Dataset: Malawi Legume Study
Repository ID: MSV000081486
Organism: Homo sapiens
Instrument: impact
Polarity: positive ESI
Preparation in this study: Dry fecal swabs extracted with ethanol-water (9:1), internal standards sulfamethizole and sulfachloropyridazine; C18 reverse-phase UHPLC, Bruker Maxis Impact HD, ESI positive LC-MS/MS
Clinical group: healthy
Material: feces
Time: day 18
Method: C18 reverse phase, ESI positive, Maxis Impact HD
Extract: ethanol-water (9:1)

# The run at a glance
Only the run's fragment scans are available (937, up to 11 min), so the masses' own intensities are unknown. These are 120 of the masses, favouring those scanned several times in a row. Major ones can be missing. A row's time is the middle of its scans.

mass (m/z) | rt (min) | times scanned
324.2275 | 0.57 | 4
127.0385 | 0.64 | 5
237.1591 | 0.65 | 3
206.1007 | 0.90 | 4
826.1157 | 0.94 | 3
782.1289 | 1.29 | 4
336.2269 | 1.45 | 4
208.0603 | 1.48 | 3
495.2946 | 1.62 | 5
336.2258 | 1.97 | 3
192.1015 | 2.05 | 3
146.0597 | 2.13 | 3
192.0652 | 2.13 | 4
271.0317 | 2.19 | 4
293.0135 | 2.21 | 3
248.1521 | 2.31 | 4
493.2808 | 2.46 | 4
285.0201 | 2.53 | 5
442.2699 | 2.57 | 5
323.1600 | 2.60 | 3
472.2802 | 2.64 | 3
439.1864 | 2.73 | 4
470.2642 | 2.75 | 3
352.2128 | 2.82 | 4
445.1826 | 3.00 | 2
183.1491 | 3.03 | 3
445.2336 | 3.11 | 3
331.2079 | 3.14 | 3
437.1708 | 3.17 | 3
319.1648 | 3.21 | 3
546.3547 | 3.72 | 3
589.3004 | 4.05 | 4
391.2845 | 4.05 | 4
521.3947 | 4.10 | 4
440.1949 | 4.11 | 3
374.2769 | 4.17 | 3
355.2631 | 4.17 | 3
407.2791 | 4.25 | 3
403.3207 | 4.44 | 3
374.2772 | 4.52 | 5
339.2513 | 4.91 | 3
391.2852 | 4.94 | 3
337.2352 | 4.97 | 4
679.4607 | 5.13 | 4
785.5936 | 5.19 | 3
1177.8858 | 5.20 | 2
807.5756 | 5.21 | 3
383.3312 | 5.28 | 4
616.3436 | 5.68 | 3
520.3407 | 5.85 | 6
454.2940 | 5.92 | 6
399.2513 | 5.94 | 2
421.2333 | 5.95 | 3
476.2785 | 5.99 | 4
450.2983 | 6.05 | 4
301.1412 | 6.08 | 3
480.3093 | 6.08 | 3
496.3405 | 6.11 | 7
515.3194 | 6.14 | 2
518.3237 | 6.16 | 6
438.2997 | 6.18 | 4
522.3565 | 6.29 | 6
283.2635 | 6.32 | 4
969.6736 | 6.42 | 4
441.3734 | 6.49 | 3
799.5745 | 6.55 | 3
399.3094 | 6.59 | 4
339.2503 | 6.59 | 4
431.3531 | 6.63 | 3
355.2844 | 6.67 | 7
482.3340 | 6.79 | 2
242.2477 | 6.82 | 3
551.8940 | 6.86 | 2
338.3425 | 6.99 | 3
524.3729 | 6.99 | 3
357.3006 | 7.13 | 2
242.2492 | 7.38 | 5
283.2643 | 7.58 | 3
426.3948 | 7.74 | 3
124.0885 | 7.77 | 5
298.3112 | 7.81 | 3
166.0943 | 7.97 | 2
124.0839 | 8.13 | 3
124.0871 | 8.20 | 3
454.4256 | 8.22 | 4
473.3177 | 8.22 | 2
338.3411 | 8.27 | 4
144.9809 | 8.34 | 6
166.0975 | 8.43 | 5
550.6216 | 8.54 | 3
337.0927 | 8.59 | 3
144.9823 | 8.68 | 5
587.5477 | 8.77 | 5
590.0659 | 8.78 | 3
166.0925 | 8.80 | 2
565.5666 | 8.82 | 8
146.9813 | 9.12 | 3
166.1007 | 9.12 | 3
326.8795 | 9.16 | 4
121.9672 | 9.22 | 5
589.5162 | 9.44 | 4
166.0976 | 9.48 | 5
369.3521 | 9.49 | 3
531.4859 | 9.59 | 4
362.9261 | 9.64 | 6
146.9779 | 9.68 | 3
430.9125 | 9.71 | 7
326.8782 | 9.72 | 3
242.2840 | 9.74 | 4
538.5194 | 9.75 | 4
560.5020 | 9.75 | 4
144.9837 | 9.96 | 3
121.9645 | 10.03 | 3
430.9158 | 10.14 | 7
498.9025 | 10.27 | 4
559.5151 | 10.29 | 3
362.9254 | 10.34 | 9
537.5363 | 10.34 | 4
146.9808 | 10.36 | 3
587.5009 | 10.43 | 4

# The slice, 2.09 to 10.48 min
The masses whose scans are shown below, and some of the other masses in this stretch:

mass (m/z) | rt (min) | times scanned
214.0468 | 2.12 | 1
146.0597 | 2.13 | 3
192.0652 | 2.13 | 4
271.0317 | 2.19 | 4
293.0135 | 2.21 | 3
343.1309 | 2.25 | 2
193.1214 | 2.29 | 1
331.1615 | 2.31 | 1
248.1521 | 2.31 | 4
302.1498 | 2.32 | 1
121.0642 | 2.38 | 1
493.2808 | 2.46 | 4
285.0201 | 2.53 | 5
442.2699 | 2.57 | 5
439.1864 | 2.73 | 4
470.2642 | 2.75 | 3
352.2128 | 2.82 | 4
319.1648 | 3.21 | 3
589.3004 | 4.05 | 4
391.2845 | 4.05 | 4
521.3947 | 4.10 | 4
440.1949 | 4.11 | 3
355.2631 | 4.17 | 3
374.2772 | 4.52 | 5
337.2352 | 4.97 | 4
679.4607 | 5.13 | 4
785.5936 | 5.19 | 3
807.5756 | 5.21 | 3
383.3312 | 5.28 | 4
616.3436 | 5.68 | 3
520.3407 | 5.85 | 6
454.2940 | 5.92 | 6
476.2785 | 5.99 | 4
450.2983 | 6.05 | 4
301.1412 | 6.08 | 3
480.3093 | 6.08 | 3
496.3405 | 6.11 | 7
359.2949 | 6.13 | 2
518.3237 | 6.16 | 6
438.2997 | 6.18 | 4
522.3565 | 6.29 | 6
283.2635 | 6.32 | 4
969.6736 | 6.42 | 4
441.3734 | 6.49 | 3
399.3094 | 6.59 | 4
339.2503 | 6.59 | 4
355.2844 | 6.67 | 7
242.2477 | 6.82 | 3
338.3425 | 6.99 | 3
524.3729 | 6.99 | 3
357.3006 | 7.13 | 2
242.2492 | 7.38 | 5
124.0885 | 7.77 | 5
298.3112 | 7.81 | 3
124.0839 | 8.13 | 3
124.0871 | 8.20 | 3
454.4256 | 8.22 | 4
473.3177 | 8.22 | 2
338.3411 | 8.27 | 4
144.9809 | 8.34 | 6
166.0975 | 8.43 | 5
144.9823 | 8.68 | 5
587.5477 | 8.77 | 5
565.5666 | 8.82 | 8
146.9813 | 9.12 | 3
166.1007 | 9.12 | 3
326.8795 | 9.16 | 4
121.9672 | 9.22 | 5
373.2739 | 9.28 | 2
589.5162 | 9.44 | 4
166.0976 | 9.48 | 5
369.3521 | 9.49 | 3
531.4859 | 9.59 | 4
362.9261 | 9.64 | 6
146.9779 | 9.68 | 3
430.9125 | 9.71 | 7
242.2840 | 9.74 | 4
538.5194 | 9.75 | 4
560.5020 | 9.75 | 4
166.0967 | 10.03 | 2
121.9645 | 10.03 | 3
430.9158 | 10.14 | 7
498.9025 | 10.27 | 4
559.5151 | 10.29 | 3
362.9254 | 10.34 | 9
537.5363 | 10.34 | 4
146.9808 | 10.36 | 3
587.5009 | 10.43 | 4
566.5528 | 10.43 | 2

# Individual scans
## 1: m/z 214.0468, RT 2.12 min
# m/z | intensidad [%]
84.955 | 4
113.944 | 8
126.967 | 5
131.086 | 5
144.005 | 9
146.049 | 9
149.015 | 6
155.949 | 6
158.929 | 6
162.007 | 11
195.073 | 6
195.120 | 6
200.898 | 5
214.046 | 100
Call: Ion formula C10H9NNaO3+; adduct and structure open. This ion alone may not settle the call.

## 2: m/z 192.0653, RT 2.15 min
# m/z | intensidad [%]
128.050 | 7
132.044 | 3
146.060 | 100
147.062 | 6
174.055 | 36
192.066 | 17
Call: Likely (2-oxo-2,3-dihydro-1H-indol-3-yl)acetic acid, O=C(O)CC1C(O)=Nc2ccccc21 (C10H9NO3, [M+H]+). Estimated probability 0.78. Likely class: Indoles and derivatives.
Fragment ions:
  192.066 precursor
  174.055 C10H8NO2+
  146.060 C9H8NO+
  128.050 C9H6N+
Ranked candidates for C10H9NO3 [M+H]+:
  (2-oxo-2,3-dihydro-1H-indol-3-yl)acetic acid, O=C(O)CC1C(O)=Nc2ccccc21, p=0.78
  4-hydroxy-1,2-dihydroquinoline-2-carboxylic acid, O=C(O)C1C=C(O)c2ccccc2N1, p=0.03
  not listed, p=0.19

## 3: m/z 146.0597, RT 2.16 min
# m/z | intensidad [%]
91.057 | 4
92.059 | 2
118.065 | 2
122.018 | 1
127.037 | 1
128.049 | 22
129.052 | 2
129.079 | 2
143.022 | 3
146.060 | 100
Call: Best ion formula, uncertain: C9H8NO+. This scan alone may not settle the call. Estimated probability 0.87.
Fragment ions:
  146.060 precursor
  128.049 C9H6N+
  118.065 C8H8N+

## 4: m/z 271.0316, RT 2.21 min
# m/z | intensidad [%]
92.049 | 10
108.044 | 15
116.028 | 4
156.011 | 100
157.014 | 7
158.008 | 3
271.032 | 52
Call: sulfamethizole, C9H10N4O2S2, [M+H]+, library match (level 2). SMILES Cc1nnc(NS(=O)(=O)c2ccc(N)cc2)s1 No standard was run, so an isomer is possible. Belongs to Benzenoids / Benzene and substituted derivatives.
Fragment ions:
  271.032 precursor
  158.008 C6H8NS2+
  156.011 C6H6NO2S+
  116.028 C3H6N3S+
  108.044 C6H6NO+
  92.049 C6H6N+

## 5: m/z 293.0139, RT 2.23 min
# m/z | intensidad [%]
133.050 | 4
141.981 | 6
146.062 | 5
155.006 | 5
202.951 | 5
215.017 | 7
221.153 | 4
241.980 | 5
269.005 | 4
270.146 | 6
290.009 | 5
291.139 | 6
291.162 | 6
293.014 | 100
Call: Appears at about the same time as scan 4, and the two masses fit one molecule, C9H10N4O2S2, as [M+H]+ there and [M+Na]+ here. The ion is then C9H10N4NaO2S2+.

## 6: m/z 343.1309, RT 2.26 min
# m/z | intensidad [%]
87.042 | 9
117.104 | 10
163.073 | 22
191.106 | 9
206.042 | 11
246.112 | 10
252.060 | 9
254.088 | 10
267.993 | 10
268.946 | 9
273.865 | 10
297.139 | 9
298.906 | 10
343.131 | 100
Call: Best ion formula, uncertain: C18H19N2O5+. This scan alone may not settle the call.

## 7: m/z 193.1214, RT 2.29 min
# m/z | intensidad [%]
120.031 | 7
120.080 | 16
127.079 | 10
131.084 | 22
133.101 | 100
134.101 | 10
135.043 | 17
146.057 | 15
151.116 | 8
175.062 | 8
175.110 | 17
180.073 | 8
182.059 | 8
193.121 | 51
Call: Neutral losses: H2O to 175.110, C2H4O2 to 133.101. Fragments with one fitting formula: 133.101 C10H13+. Candidate ion formulas, none certain: C12H17O2+, score 0.30. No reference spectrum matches.

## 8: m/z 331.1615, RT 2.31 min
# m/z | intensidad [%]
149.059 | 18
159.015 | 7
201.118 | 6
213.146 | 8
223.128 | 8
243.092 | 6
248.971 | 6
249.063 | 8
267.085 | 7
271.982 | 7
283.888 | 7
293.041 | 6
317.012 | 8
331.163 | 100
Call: Best ion formula, uncertain: C16H24N2NaO4+. This scan alone may not settle the call.

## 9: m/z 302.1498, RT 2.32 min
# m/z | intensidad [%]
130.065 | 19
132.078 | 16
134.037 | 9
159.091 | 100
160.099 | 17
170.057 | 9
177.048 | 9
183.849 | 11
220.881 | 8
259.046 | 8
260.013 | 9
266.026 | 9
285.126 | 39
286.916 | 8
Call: [M+H]+ of C16H19N3O3; a weak lead is trp-pro, NC(Cc1c[nH]c2ccccc12)C(=O)N1CCCC1C(=O)O or something close to it. Estimated probability 0.58. Likely class: Carboxylic acids and derivatives.
Fragment ions:
  170.057 C6H8N3O3+
  159.091 C10H11N2+
  130.065 C9H8N+
Ranked candidates for C16H19N3O3 [M+H]+:
  trp-pro, NC(Cc1c[nH]c2ccccc12)C(=O)N1CCCC1C(=O)O, p=0.38
  not listed, p=0.62

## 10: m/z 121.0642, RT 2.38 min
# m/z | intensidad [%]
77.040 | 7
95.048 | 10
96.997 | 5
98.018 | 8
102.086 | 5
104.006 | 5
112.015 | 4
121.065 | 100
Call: Best ion formula, uncertain: C8H9O+.

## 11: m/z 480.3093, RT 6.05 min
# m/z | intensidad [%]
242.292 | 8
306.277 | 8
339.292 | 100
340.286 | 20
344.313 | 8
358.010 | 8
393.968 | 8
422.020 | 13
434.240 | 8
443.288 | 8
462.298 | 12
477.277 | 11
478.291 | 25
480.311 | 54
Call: LPE 18:1, C23H46NO7P, [M+H]+; lysophosphatidylethanolamine by its class-specific fragments.
Fragment ions:
  480.311 precursor
  462.298 C23H45NO6P+
  340.286 C20H38NO3+
  339.292 C21H39O3+

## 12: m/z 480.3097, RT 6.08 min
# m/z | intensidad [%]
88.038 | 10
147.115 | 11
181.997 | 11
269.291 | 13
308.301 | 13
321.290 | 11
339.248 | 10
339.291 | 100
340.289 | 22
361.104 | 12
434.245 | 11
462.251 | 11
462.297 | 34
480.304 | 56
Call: lysophosphatidylethanolamine; LPE 18:1; C23H46NO7P; [M+H]+.
Fragment ions:
  480.304 precursor
  462.297 C23H45NO6P+
  339.291 C21H39O3+
  88.038 C3H6NO2+

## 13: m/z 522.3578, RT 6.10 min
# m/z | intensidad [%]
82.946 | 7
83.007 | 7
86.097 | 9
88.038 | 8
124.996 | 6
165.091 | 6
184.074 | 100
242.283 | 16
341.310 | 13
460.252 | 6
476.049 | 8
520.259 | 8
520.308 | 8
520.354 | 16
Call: Ion formula C26H53NO7P+; adduct and structure open. Estimated probability 0.92. Likely class: Glycerophospholipids.
Fragment ions:
  242.283 C16H36N+
  184.074 C5H15NO4P+
  165.091 C10H13O2+
  86.097 C5H12N+

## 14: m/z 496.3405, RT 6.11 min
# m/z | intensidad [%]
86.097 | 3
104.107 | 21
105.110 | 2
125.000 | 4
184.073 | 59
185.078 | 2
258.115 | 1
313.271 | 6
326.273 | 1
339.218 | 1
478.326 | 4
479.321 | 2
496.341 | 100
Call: Fragments are those of a lysophosphatidylcholine. Mass fits LPC 16:0, C24H50NO7P, as [M+H]+. The spectrum gives chain length, not branching or attachment site.
Fragment ions:
  496.341 precursor
  478.326 C24H49NO6P+
  313.271 C19H37O3+
  184.073 C5H15NO4P+
  125.000 C2H6O4P+
  104.107 C5H14NO+
  86.097 C5H12N+

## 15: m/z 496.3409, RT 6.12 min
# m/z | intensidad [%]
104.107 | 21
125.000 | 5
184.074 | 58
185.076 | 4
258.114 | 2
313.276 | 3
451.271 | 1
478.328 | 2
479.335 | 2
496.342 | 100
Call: Lipid: LPC 16:0 (C24H50NO7P, [M+H]+). The spectrum gives chain length, not branching or attachment site.
Fragment ions:
  496.342 precursor
  313.276 C19H37O3+
  184.074 C5H15NO4P+
  125.000 C2H6O4P+
  104.107 C5H14NO+

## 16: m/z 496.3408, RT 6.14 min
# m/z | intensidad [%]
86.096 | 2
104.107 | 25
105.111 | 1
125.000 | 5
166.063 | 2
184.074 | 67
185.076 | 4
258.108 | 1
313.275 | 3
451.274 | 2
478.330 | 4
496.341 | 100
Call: Fragments are those of a lysophosphatidylcholine. Mass fits LPC 16:0, C24H50NO7P, as [M+H]+. The spectrum gives chain length, not branching or attachment site.
Fragment ions:
  496.341 precursor
  478.330 C24H49NO6P+
  313.275 C19H37O3+
  184.074 C5H15NO4P+
  125.000 C2H6O4P+
  104.107 C5H14NO+

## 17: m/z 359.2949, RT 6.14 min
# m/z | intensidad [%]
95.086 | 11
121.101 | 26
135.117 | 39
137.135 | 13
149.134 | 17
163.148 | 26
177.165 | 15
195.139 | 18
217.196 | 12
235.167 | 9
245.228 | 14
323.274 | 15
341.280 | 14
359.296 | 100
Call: Ion formula C24H39O2+; adduct and structure open. Estimated probability 1.00. Likely class: Steroids and steroid derivatives.
Fragment ions:
  359.296 precursor
  323.274 C24H35+
  245.228 C18H29+
  217.196 C16H25+
  195.139 C12H19O2+
  177.165 C13H21+
  163.148 C12H19+
  135.117 C10H15+
  121.101 C9H13+
  95.086 C7H11+

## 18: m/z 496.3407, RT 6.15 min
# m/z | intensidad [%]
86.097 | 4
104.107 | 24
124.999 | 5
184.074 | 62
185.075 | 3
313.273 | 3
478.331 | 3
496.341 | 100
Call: lysophosphatidylcholine; LPC 16:0; C24H50NO7P; [M+H]+. The spectrum gives chain length, not branching or attachment site.
Fragment ions:
  496.341 precursor
  478.331 C24H49NO6P+
  313.273 C19H37O3+
  184.074 C5H15NO4P+
  124.999 C2H6O4P+
  104.107 C5H14NO+
  86.097 C5H12N+

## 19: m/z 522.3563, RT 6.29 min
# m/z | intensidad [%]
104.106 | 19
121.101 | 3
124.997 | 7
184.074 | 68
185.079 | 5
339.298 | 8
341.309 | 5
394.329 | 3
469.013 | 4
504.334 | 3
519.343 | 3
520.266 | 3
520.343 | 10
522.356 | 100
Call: [M+H]+ of LPC 18:1, C26H52NO7P (rule-based lipid annotation).
Fragment ions:
  522.356 precursor
  394.329 C24H44NO3+
  184.074 C5H15NO4P+
  121.101 C9H13+

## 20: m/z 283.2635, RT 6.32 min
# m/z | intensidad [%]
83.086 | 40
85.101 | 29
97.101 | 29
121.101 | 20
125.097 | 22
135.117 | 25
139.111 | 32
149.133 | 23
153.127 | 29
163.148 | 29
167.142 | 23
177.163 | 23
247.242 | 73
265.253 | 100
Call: Ion formula C18H35O2+; adduct and structure open. Estimated probability 1.00.
Fragment ions:
  265.253 C18H33O+
  247.242 C18H31+
  167.142 C11H19O+
  153.127 C10H17O+
  149.133 C11H17+
  139.111 C9H15O+
  135.117 C10H15+
  125.097 C8H13O+
  121.101 C9H13+
  97.101 C7H13+
  85.101 C6H13+
  83.086 C6H11+

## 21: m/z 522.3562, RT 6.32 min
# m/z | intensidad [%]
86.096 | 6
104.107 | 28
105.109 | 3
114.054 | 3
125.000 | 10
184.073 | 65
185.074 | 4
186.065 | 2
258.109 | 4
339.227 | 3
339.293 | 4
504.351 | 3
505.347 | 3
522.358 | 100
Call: LPC 18:1, C26H52NO7P, [M+H]+; lysophosphatidylcholine by its class-specific fragments. The chain is known only by its carbons and double bonds.
Fragment ions:
  522.358 precursor
  258.109 C8H21NO6P+
  184.073 C5H15NO4P+
  125.000 C2H6O4P+
  114.054 C5H8NO2+
  104.107 C5H14NO+
  86.096 C5H12N+

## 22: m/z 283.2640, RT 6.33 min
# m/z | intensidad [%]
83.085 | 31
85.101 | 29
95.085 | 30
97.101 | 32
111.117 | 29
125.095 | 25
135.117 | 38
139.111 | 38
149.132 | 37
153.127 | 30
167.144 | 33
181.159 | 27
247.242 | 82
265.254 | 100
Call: Ion formula C18H35O2+; adduct and structure open. Estimated probability 1.00.
Fragment ions:
  265.254 C18H33O+
  247.242 C18H31+
  181.159 C12H21O+
  167.144 C11H19O+
  153.127 C10H17O+
  149.132 C11H17+
  139.111 C9H15O+
  135.117 C10H15+
  125.095 C8H13O+
  111.117 C8H15+
  97.101 C7H13+
  95.085 C7H11+
  85.101 C6H13+
  83.085 C6H11+

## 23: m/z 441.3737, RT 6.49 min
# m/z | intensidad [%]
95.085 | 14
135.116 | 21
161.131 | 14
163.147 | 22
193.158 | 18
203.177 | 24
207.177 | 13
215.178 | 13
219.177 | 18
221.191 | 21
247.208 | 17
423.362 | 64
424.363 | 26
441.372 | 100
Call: Ion formula C30H49O2+; adduct and structure open. Estimated probability 1.00. Likely class: Prenol lipids.
Fragment ions:
  441.372 precursor
  423.362 C30H47O+
  221.191 C15H25O+
  215.178 C16H23+
  193.158 C13H21O+
  163.147 C12H19+
  135.116 C10H15+
  95.085 C7H11+

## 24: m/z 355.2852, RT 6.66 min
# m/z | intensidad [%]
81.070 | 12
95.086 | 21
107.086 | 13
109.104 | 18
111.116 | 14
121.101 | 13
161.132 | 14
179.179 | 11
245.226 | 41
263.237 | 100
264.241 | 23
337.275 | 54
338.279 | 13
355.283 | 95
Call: [M+H]+ of C21H38O4. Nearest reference: MG 18:2; the fit is partial. (monoacylglycerol).
Fragment ions:
  355.283 precursor
  337.275 C21H37O3+
  263.237 C18H31O+
  245.226 C18H29+
  179.179 C13H23+
  161.132 C12H17+
  121.101 C9H13+
  111.116 C8H15+
  107.086 C8H11+
  95.086 C7H11+
  81.070 C6H9+

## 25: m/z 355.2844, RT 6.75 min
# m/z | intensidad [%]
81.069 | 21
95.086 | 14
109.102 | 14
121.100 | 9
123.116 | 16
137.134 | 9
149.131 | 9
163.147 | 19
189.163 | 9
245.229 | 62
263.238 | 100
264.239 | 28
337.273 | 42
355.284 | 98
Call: Ion C21H39O4+, likely [M+H]+ of C21H38O4; structure open. Estimated probability 0.95. Likely class: Fatty Acyls.
Fragment ions:
  355.284 precursor
  337.273 C21H37O3+
  263.238 C18H31O+
  189.163 C14H21+
  163.147 C12H19+
  149.131 C11H17+
  123.116 C9H15+
  109.102 C8H13+
  95.086 C7H11+

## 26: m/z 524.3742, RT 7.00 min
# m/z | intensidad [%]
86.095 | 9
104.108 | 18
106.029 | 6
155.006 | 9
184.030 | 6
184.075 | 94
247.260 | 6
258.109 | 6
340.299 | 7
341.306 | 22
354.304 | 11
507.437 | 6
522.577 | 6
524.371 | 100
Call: [M+H]+ of LPC 18:0, C26H54NO7P (rule-based lipid annotation). Branching and the place of the chain on the backbone are not determined.
Fragment ions:
  524.371 precursor
  341.306 C21H41O3+
  340.299 C24H38N+
  258.109 C8H21NO6P+
  106.029 C6H4NO+
  104.108 C5H14NO+
  86.095 C5H12N+

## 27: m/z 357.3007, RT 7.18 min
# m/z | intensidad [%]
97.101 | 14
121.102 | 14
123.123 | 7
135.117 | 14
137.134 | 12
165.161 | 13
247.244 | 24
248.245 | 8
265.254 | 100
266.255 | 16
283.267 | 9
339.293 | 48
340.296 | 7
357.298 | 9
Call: Ion C21H41O4+, likely [M+H]+ of C21H40O4; structure open. Estimated probability 0.96. Likely class: Glycerolipids.
Fragment ions:
  357.298 precursor
  265.254 C18H33O+
  247.244 C18H31+
  135.117 C10H15+
  121.102 C9H13+
  97.101 C7H13+

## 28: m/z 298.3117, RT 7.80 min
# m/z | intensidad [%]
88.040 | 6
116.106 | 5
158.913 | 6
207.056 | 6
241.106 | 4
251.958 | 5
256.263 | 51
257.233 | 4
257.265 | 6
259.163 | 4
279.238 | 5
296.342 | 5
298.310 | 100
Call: Ion C19H40NO+, likely [M+H]+ of C19H39NO; structure open. Estimated probability 0.93.
Fragment ions:
  298.310 precursor
  256.263 C16H34NO+
Ranked candidates for C19H39NO [M+H]+:
  Hexadecanoic acid propylamide, CCCCCCCCCCCCCCCC(=O)NCCC, p=0.13
  not listed, p=0.87

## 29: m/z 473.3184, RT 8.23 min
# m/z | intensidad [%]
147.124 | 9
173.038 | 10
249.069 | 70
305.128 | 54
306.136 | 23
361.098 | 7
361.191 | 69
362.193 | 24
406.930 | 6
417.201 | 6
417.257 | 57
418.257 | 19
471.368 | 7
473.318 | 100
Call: Ion C29H46O3P+, likely [M+H]+ of C29H45O3P; structure open. Estimated probability 0.91. Likely class: Benzene and substituted derivatives.
Fragment ions:
  473.318 precursor
  417.257 C25H38O3P+
  361.191 C21H30O3P+
  305.128 C17H22O3P+
Ranked candidates for C29H45O3P [M+H]+:
  CC(C)(C)c1ccc(OP(C)(=O)Oc2ccc(C(C)(C)C)cc2C(C)(C)C)c(C(C)(C)C)c1, p=0.25
  bis(2,4-ditert-butylphenyl) methyl phosphite, COP(Oc1ccc(C(C)(C)C)cc1C(C)(C)C)Oc1ccc(C(C)(C)C)cc1C(C)(C)C, p=0.14
  Cc1cc(C(C)(C)C)c(OP(O)Oc2ccc(C(C)(C)C)cc2C(C)(C)C)c(C(C)(C)C)c1, p=0.11
  not listed, p=0.50

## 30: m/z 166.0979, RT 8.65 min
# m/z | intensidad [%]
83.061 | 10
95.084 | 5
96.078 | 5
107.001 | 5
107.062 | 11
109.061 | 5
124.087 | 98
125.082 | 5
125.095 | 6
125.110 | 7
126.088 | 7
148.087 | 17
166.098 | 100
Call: Ion C8H12N3O+, likely [M+H]+ of C8H11N3O; structure open. Estimated probability 0.97.
Fragment ions:
  166.098 precursor
  148.087 C8H10N3+
  124.087 C6H10N3+
  107.062 C6H7N2+
  95.084 C7H11+
  83.061 C4H7N2+

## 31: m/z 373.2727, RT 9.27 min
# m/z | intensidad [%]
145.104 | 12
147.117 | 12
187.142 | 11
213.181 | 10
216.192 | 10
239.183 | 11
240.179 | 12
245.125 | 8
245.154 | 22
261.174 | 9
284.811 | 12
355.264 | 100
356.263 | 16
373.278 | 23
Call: Ion formula C24H37O3+; adduct and structure open. Estimated probability 0.91. Likely class: Steroids and steroid derivatives.
Fragment ions:
  373.278 precursor
  355.264 C24H35O2+
  245.154 C16H21O2+
  147.117 C11H15+

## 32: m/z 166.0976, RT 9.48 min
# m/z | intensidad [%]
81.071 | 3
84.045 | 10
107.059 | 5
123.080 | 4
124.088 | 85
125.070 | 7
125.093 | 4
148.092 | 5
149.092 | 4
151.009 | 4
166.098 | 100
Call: Ion C8H12N3O+, likely [M+H]+ of C8H11N3O; structure open. Estimated probability 0.98.
Fragment ions:
  166.098 precursor
  124.088 C6H10N3+
  84.045 C4H6NO+
Ranked candidates for C8H11N3O [M+H]+:
  CC(=O)Nc1cnc(C)nc1C (in silico), p=0.07
  N-(2,5-dimethylpyrimidin-4-yl)acetamide, CC(=O)Nc1nc(C)ncc1C (in silico), p=0.07
  N-(4,6-dimethylpyrimidin-2-yl)acetamide, CC(=O)Nc1nc(C)cc(C)n1, p=0.06
  1-(4,6-dimethyl-1,3,5-triazin-2-yl)propan-2-one, CC(=O)Cc1nc(C)nc(C)n1, p=0.06
  N-(2,6-dimethylpyrimidin-4-yl)acetamide, CC(=O)Nc1cc(C)nc(C)n1 (in silico), p=0.03
  not listed, p=0.71

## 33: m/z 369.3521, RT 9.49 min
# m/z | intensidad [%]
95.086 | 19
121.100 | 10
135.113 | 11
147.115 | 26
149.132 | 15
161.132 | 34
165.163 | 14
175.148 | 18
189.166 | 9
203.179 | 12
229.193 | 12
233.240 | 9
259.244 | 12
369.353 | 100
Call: Cholesterol, CC(C)CCCC(C)C1CCC2C3CC=C4CC(O)CCC4(C)C3CCC12C or a close isomer (C27H46O, [M+H-H2O]+). Estimated probability 0.90. Likely class: Steroids and steroid derivatives.
Fragment ions:
  369.353 precursor
  259.244 C19H31+
  229.193 C17H25+
  203.179 C15H23+
  175.148 C13H19+
  165.163 C12H21+
  161.132 C12H17+
  149.132 C11H17+
  95.086 C7H11+
Ranked candidates for C27H46O [M+H-H2O]+:
  Cholesterol, CC(C)CCCC(C)C1CCC2C3CC=C4CC(O)CCC4(C)C3CCC12C, p=0.28
  CC(C)CCCCCC1CCC2C3CC=C4CC(O)CCC4(C)C3CCC12C, p=0.13
  CC(C)CCCC(C)C1CC2C3CC=C4CC(O)CCC4(C)C3CCC2(C)C1, p=0.12
  CCCCCCC(C)C1CCC2C3CC=C4CC(O)CCC4(C)C3CCC12C, p=0.09
  CCC(CC)CCCC1CCC2C3CC=C4CC(O)CCC4(C)C3CCC12C, p=0.06
  not listed, p=0.32

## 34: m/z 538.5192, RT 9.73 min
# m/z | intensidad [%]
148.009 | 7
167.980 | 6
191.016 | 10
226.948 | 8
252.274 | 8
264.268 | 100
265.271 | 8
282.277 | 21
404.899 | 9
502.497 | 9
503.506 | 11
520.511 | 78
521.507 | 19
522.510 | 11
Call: Lipid: Cer 18:1;O2/16:0 (C34H67NO3, [M+H]+).
Fragment ions:
  520.511 C34H66NO2+
  502.497 C34H64NO+
  282.277 C18H36NO+
  264.268 C18H34N+

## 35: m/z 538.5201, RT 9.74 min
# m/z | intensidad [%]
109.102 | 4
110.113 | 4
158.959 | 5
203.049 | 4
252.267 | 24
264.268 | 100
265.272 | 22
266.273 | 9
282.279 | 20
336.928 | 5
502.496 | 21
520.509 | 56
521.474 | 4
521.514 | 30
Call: Lipid: Cer 18:1;O2/16:0 (C34H67NO3, [M+H]+).
Fragment ions:
  520.509 C34H66NO2+
  502.496 C34H64NO+
  282.279 C18H36NO+
  264.268 C18H34N+
  252.267 C17H34N+
  109.102 C8H13+

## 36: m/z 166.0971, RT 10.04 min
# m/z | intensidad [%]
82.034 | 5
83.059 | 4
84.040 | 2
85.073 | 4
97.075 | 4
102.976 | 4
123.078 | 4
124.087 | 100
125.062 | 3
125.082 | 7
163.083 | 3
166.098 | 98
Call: Ion C8H12N3O+, likely [M+H]+ of C8H11N3O; structure open. Estimated probability 0.96. Likely class: Organonitrogen compounds.
Fragment ions:
  166.098 precursor
  124.087 C6H10N3+
  97.075 C5H9N2+
  83.059 C4H7N2+
Ranked candidates for C8H11N3O [M+H]+:
  N-(2,5-dimethylpyrimidin-4-yl)acetamide, CC(=O)Nc1nc(C)ncc1C (in silico), p=0.08
  N-(2,6-dimethylpyrimidin-4-yl)acetamide, CC(=O)Nc1cc(C)nc(C)n1 (in silico), p=0.06
  N-(4,6-dimethylpyrimidin-2-yl)acetamide, CC(=O)Nc1nc(C)cc(C)n1, p=0.06
  not listed, p=0.80

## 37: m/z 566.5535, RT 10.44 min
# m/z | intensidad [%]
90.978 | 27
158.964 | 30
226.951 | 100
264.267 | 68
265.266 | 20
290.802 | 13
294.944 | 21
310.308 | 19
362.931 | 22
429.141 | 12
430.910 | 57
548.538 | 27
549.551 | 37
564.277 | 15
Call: ceramide; Cer 18:1;O2/18:0; C36H71NO3; [M+H]+.
Fragment ions:
  548.538 C36H70NO2+
  310.308 C20H40NO+
  264.267 C18H34N+

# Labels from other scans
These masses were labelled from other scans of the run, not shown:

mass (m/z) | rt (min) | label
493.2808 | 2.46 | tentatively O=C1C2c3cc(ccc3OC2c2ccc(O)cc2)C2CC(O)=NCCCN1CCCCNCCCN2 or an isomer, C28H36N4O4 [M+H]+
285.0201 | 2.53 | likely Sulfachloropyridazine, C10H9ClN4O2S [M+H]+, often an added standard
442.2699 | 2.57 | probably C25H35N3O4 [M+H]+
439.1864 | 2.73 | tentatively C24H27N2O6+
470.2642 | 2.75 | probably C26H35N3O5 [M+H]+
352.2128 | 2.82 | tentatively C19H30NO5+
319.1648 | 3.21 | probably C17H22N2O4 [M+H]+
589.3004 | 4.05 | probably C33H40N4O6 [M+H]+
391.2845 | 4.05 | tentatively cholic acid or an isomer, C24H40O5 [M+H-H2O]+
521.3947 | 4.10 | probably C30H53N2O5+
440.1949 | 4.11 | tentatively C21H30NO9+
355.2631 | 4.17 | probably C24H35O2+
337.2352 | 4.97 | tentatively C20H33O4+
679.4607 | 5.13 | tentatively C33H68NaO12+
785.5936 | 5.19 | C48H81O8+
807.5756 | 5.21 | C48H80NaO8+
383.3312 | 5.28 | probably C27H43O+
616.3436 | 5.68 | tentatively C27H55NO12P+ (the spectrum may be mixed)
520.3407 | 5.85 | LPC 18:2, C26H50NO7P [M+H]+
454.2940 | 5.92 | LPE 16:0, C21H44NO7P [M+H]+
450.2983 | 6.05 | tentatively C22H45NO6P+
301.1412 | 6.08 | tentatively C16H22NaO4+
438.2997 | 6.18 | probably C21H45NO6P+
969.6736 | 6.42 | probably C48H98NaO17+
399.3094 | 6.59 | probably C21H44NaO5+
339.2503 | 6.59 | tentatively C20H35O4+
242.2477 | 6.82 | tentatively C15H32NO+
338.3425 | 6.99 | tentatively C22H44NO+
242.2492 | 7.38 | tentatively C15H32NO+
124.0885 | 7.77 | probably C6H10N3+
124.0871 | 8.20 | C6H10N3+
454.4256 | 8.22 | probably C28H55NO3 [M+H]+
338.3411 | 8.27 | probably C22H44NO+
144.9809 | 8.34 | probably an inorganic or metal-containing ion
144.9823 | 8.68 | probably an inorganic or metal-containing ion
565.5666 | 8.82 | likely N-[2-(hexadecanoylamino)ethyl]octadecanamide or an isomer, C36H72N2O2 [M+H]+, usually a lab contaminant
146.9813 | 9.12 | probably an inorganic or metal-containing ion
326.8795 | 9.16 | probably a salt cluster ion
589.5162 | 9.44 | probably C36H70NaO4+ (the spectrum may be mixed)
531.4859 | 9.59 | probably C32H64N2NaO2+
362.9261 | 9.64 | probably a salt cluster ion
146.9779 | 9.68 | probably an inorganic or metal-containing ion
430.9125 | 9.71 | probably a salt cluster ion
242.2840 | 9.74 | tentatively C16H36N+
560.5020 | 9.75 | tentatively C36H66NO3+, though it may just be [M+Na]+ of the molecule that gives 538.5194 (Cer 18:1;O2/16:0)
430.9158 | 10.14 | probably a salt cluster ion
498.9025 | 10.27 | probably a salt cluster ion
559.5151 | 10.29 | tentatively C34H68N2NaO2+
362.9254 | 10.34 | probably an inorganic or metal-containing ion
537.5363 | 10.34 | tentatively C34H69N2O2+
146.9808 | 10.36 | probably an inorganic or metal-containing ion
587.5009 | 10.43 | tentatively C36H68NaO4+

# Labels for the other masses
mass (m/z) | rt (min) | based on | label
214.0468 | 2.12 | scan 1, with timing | probably [M+Na]+ of the molecule that gives 192.0652 (likely (2-oxo-2,3-dihydro-1H-indol-3-yl)acetic acid)
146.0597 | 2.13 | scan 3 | tentatively C9H8NO+
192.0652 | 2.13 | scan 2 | likely (2-oxo-2,3-dihydro-1H-indol-3-yl)acetic acid, C10H9NO3 [M+H]+
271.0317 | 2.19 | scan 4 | putatively sulfamethizole, C9H10N4O2S2 [M+H]+, often an added standard
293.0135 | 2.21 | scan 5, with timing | probably [M+Na]+ of the molecule that gives 271.0317 (putatively sulfamethizole), often an added standard
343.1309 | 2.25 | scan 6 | tentatively C18H19N2O5+
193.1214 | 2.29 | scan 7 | not assigned
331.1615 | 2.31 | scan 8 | tentatively C16H24N2NaO4+
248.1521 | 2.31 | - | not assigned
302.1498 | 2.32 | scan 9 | tentatively trp-pro or an isomer, C16H19N3O3 [M+H]+
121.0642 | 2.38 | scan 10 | tentatively C8H9O+
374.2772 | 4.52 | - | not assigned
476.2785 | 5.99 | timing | probably [M+Na]+ of the molecule that gives 454.2940 (LPE 16:0)
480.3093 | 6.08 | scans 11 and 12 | LPE 18:1, C23H46NO7P [M+H]+
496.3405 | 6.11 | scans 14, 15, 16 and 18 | LPC 16:0, C24H50NO7P [M+H]+
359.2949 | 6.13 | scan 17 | C24H39O2+
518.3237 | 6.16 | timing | probably [M+Na]+ of the molecule that gives 496.3405 (LPC 16:0)
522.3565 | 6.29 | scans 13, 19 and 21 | LPC 18:1, C26H52NO7P [M+H]+
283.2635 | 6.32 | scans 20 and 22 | C18H35O2+
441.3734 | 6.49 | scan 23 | C30H49O2+
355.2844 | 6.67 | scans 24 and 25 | tentatively MG 18:2 or an isomer, C21H38O4 [M+H]+
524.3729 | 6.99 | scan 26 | LPC 18:0, C26H54NO7P [M+H]+
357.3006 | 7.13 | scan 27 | probably C21H40O4 [M+H]+
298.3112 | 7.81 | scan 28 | probably C19H39NO [M+H]+
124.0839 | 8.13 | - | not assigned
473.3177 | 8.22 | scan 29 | probably C29H45O3P [M+H]+
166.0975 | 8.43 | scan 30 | probably C8H11N3O [M+H]+
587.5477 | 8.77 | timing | probably [M+Na]+ of the molecule that gives 565.5666 (likely N-[2-(hexadecanoylamino)ethyl]octadecanamide or an isomer), usually a lab contaminant
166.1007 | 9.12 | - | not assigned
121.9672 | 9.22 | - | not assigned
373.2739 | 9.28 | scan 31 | C24H37O3+
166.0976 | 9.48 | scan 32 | probably C8H11N3O [M+H]+
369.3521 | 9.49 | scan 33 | Cholesterol or an isomer, C27H46O [M+H-H2O]+
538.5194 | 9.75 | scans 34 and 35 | Cer 18:1;O2/16:0, C34H67NO3 [M+H]+
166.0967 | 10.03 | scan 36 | probably C8H11N3O [M+H]+
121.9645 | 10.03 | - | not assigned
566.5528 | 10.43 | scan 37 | Cer 18:1;O2/18:0, C36H71NO3 [M+H]+

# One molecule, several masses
- At 2.13 min, 2 masses probably come from one molecule, likely (2-oxo-2,3-dihydro-1H-indol-3-yl)acetic acid (C10H9NO3): 192.0652 [M+H]+ and 214.0468 [M+Na]+.
- At 2.19 min, 2 masses probably come from one molecule, putatively sulfamethizole (C9H10N4O2S2), often an added standard: 271.0317 [M+H]+ and 293.0135 [M+Na]+.
- At 5.92 min, 2 masses probably come from one molecule, LPE 16:0 (C21H44NO7P): 454.2940 [M+H]+ and 476.2785 [M+Na]+.
- At 6.11 min, 2 masses probably come from one molecule, LPC 16:0 (C24H50NO7P): 496.3405 [M+H]+ and 518.3237 [M+Na]+.
- At 8.82 min, 2 masses probably come from one molecule, likely N-[2-(hexadecanoylamino)ethyl]octadecanamide or an isomer (C36H72N2O2), usually a lab contaminant: 565.5666 [M+H]+ and 587.5477 [M+Na]+.